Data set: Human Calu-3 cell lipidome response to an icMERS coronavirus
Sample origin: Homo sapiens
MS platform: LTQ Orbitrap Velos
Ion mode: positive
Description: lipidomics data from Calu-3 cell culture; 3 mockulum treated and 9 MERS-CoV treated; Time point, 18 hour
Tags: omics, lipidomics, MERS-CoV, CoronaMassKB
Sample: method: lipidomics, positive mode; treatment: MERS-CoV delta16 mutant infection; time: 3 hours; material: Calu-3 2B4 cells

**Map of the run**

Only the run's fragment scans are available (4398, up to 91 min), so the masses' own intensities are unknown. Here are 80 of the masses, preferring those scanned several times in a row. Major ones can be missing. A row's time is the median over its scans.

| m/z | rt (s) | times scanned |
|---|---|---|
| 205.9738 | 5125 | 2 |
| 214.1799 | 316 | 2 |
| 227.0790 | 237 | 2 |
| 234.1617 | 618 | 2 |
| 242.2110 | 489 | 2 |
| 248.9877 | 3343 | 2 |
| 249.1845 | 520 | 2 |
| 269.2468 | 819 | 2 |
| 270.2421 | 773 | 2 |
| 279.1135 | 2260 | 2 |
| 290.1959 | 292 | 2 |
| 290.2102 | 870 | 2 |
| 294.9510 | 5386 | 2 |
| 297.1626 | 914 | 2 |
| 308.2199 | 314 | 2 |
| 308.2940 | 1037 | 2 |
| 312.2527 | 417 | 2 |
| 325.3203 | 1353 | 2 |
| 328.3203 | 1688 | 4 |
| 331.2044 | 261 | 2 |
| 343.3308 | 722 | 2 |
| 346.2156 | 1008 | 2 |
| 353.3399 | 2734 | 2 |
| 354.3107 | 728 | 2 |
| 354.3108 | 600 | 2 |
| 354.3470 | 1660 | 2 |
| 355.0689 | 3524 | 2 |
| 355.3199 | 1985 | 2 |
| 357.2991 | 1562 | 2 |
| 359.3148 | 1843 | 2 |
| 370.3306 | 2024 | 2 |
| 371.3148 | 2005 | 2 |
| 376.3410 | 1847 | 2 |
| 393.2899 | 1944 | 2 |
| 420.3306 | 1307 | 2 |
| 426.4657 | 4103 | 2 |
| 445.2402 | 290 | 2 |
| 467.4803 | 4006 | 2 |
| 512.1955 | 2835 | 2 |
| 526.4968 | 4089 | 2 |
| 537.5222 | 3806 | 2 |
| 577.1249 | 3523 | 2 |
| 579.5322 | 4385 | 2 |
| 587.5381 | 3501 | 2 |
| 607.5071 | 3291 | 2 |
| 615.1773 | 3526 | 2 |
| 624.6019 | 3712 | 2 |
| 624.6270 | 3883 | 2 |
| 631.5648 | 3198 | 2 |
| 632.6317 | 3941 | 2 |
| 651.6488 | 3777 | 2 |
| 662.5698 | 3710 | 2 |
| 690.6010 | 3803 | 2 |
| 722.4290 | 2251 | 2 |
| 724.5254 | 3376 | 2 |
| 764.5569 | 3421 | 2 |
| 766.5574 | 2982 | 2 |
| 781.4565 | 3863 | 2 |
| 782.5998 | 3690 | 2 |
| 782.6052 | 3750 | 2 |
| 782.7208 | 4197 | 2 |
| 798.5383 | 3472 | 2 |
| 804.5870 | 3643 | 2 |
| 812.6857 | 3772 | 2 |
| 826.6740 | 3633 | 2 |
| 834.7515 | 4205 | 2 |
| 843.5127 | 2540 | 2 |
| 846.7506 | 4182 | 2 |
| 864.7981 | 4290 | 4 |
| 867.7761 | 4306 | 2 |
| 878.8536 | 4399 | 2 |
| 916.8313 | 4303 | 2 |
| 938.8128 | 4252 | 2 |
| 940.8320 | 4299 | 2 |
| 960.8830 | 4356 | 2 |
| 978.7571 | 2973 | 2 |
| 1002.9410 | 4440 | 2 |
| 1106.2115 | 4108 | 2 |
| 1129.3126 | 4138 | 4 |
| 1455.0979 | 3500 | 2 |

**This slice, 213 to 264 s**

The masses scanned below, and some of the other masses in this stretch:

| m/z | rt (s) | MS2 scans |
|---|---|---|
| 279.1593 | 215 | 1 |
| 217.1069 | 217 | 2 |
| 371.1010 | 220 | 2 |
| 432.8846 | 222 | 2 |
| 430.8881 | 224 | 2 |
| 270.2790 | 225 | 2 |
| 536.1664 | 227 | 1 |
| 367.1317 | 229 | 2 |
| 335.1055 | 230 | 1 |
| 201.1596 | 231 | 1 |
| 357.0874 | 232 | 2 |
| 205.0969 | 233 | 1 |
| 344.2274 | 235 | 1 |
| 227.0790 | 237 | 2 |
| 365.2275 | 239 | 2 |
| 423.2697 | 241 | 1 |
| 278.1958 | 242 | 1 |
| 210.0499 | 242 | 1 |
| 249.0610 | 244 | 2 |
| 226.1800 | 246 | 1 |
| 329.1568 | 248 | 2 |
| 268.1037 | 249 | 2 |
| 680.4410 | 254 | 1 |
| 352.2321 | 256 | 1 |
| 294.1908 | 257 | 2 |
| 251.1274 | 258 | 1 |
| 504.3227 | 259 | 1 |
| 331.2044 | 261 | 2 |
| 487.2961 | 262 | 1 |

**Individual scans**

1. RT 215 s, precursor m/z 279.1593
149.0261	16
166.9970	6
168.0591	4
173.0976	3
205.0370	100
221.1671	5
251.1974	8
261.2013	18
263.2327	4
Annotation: Tentative composition C16H23O4+. This scan alone may not settle the call. Much of the strong signal is not assigned to this ion.

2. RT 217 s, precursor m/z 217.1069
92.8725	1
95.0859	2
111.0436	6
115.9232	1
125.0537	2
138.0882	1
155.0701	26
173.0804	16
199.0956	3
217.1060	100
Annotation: [M+H]+ of C10H16O5; best candidate, uncertain: Lactone G (AA-DEG), O=C1CCCCC(=O)OCCOCCO1. This scan alone may not settle the call. Confidence 0.59.
Peak assignments:
  217.1060 C10H17O5+ precursor
  199.0956 C10H15O4+ (H2O lost)
  173.0804 C8H13O4+ (C2H4O lost)
  155.0701 C8H11O3+ (C2H6O2 lost)
  111.0436 C6H7O2+
  95.0859 C7H11+
Ranked candidates:
  Lactone G (AA-DEG), O=C1CCCCC(=O)OCCOCCO1 as [M+H]+, p=0.59
  bis(2-hydroxyethyl) hexanedioate, O=C(CCCCC(=O)OCCO)OCCO as [M+H-H2O]+, p=0.06
  6-[2-(2-hydroxyethoxy)ethoxy]-6-oxohexanoic acid, O=C(O)CCCCC(=O)OCCOCCO as [M+H-H2O]+, p=0.05
  something else, p=0.30

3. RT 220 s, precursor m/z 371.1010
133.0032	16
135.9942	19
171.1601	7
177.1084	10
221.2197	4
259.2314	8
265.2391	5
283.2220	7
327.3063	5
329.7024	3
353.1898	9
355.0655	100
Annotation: Reads as siloxane background ion. This scan alone may not settle the call. Confidence 0.93.

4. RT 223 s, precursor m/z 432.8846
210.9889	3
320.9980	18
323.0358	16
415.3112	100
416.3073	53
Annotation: Reads as inorganic or metal-containing ion. This scan alone may not settle the call. Confidence 0.76.

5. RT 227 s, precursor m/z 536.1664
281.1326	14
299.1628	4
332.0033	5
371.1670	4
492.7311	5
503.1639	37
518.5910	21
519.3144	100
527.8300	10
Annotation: Reads as siloxane background ion. This scan alone may not settle the call. Confidence 0.85.

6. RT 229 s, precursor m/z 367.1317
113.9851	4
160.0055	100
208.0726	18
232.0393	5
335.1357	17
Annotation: [M+H]+ of C17H22N2O5S; best candidate, uncertain: COC(=O)C(NC(=O)Cc1ccccc1)C1NC(C(=O)O)C(C)(C)S1. This scan alone may not settle the call. Confidence 0.67.
Peak assignments:
  208.0726 C11H12O4+•
  160.0055 C5H6NO3S+
Ranked candidates for C17H22N2O5S [M+H]+:
  COC(=O)C(NC(=O)Cc1ccccc1)C1NC(C(=O)O)C(C)(C)S1, p=0.67
  something else, p=0.33

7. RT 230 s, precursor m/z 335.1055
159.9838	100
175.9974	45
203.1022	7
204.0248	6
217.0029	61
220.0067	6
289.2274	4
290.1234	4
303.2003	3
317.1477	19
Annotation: The ion is C16H19N2O4S+. This scan alone may not settle the call.

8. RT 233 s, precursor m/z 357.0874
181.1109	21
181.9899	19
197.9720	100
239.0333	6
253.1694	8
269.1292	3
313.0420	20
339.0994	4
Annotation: [M+Na]+ of C16H18N2O4S; probably Penicillin G, CC1(C)SC2C(NC(=O)Cc3ccccc3)C(=O)N2C1C(=O)O or a near isomer. This scan alone may not settle the call. Confidence 0.83.
Peak assignments:
  181.9899 C7H4NO3S+

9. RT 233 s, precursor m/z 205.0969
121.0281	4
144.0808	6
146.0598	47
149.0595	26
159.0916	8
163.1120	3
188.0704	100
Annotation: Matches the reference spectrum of Tryptophan. Formula C11H12N2O2, ion [M+H]+, structure NC(Cc1c[nH]c2ccccc12)C(=O)O. Could also be O=C(O)CNCc1c[nH]c2ccccc12.
Peak assignments:
  188.0704 C11H10NO2+ (NH3 lost)
  159.0916 C10H11N2+ (CH2O2 lost)
  146.0598 C9H8NO+ (C2H5NO lost)
  144.0808 C10H10N+ (CH3NO2 lost)

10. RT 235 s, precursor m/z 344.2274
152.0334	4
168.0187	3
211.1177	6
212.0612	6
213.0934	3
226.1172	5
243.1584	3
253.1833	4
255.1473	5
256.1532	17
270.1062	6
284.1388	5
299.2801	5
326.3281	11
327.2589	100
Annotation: Tentative composition C14H34NO8+. This scan alone may not settle the call. Much of the strong signal is not assigned to this ion.

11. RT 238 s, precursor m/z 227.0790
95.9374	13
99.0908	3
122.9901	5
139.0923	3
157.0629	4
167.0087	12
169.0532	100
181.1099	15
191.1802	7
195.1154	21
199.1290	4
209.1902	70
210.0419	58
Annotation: Comes out with scan 9, and together they fit one molecule, C11H12N2O2, as [M+H]+ there and [M+Na]+ here. That would make the ion C11H12N2NaO2+.

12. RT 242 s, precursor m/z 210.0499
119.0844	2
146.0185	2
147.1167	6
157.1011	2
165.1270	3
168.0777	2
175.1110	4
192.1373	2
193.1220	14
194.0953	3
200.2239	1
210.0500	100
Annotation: Unassigned.

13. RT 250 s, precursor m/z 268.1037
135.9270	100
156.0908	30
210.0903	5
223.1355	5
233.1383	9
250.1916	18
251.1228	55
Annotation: The ion is C10H14N5O4+. This scan alone may not settle the call. Much of the strong signal is not assigned to this ion.

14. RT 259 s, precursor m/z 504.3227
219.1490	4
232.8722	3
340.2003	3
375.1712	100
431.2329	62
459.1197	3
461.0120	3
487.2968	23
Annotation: Tentative composition C29H47NO4P+. Confidence 0.59.
Peak assignments:
  487.2968 C29H44O4P+ (NH3 lost)
  431.2329 C25H36O4P+ (C4H11N lost)
  375.1712 C21H28O4P+
Ranked candidates for C29H43O4P [M+NH4]+:
  CC(C)(C)c1cc2c(c(C(C)(C)C)c1)OP(=O)(O)Oc1c(cc(C(C)(C)C)cc1C(C)(C)C)C2, p=0.47
  something else, p=0.53

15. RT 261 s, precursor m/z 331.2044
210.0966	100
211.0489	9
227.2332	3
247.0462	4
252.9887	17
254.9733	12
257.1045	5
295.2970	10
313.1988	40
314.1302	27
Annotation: The ion is C16H31N2O3S+. This scan alone may not settle the call. Much of the strong signal is not assigned to this ion.

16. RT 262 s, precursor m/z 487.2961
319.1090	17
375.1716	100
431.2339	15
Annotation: [M+H]+ of C29H43O4P; best candidate, uncertain: CC(C)(C)c1cc2c(c(C(C)(C)C)c1)OP(=O)(O)Oc1c(cc(C(C)(C)C)cc1C(C)(C)C)C2. Confidence 0.52.
Peak assignments:
  431.2339 C25H36O4P+ (C4H8 lost)
  375.1716 C21H28O4P+
  319.1090 C17H20O4P+
Ranked candidates for C29H43O4P [M+H]+:
  CC(C)(C)c1cc2c(c(C(C)(C)C)c1)OP(=O)(O)Oc1c(cc(C(C)(C)C)cc1C(C)(C)C)C2, p=0.52
  CC(C)(C)c1ccc2c(C(C)(C)C)c1Cc1c(C(C)(C)C)ccc(c1C(C)(C)C)OP(=O)(O)O2, p=0.04
  COP1(=O)Oc2c(cc(C(C)(C)C)cc2C(C)(C)C)-c2cc(C(C)(C)C)cc(C(C)(C)C)c2O1, p=0.04
  CC(C)(C)c1cc2c(c(C(C)(C)C)c1)Cc1c(cc(C(C)(C)C)cc1C(C)(C)C)OP(=O)(O)O2, p=0.04
  something else, p=0.36

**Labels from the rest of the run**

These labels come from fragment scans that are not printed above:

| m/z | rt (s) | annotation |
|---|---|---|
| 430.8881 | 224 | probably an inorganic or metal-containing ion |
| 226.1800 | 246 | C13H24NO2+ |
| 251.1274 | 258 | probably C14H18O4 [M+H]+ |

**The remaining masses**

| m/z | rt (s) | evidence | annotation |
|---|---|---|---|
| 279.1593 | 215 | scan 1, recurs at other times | tentatively C16H23O4+ (the spectrum may be mixed) (perhaps background, or a peak's tail) |
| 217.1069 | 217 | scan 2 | tentatively Lactone G (AA-DEG), C10H16O5 [M+H]+, usually a lab contaminant |
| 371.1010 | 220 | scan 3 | probably a siloxane background ion |
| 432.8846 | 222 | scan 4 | probably an inorganic or metal-containing ion |
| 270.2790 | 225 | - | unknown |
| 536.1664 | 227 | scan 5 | probably a siloxane background ion |
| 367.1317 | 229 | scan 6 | tentatively COC(=O)C(NC(=O)Cc1ccccc1)C1NC(C(=O)O)C(C)(C)S1, C17H22N2O5S [M+H]+ |
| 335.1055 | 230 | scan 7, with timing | probably [M+H]+ of the molecule that gives 357.0874 (likely Penicillin G or an isomer) |
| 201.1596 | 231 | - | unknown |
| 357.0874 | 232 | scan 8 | likely Penicillin G or an isomer, C16H18N2O4S [M+Na]+ |
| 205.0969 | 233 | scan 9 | putatively Tryptophan or an isomer, C11H12N2O2 [M+H]+ |
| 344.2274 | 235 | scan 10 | tentatively C14H34NO8+ (the spectrum may be mixed) |
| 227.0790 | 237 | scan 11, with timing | probably [M+Na]+ of the molecule that gives 205.0969 (putatively Tryptophan or an isomer) |
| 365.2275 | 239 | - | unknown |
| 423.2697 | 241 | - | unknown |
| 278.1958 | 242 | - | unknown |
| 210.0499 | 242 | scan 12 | unknown |
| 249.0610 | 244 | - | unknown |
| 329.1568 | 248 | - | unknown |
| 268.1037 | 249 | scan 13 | probably C10H14N5O4+ (the spectrum may be mixed) |
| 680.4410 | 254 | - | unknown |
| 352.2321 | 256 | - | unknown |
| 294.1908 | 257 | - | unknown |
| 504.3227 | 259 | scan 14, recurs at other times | tentatively C29H47NO4P+ (perhaps background, or a peak's tail) |
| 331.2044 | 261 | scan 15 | probably C16H31N2O3S+ (the spectrum may be mixed) |
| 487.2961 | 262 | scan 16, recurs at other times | tentatively CC(C)(C)c1cc2c(c(C(C)(C)C)c1)OP(=O)(O)Oc1c(cc(C(C)(C)C)cc1C(C)(C)C)C2, C29H43O4P [M+H]+, usually a lab contaminant (perhaps background, or a peak's tail) |

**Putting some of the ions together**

- At 232 s, 2 masses probably come from one molecule, likely Penicillin G or an isomer (C16H18N2O4S): 357.0874 [M+Na]+ and 335.1055 [M+H]+.
- At 233 s, 2 masses probably come from one molecule, putatively Tryptophan or an isomer (C11H12N2O2): 205.0969 [M+H]+ and 227.0790 [M+Na]+.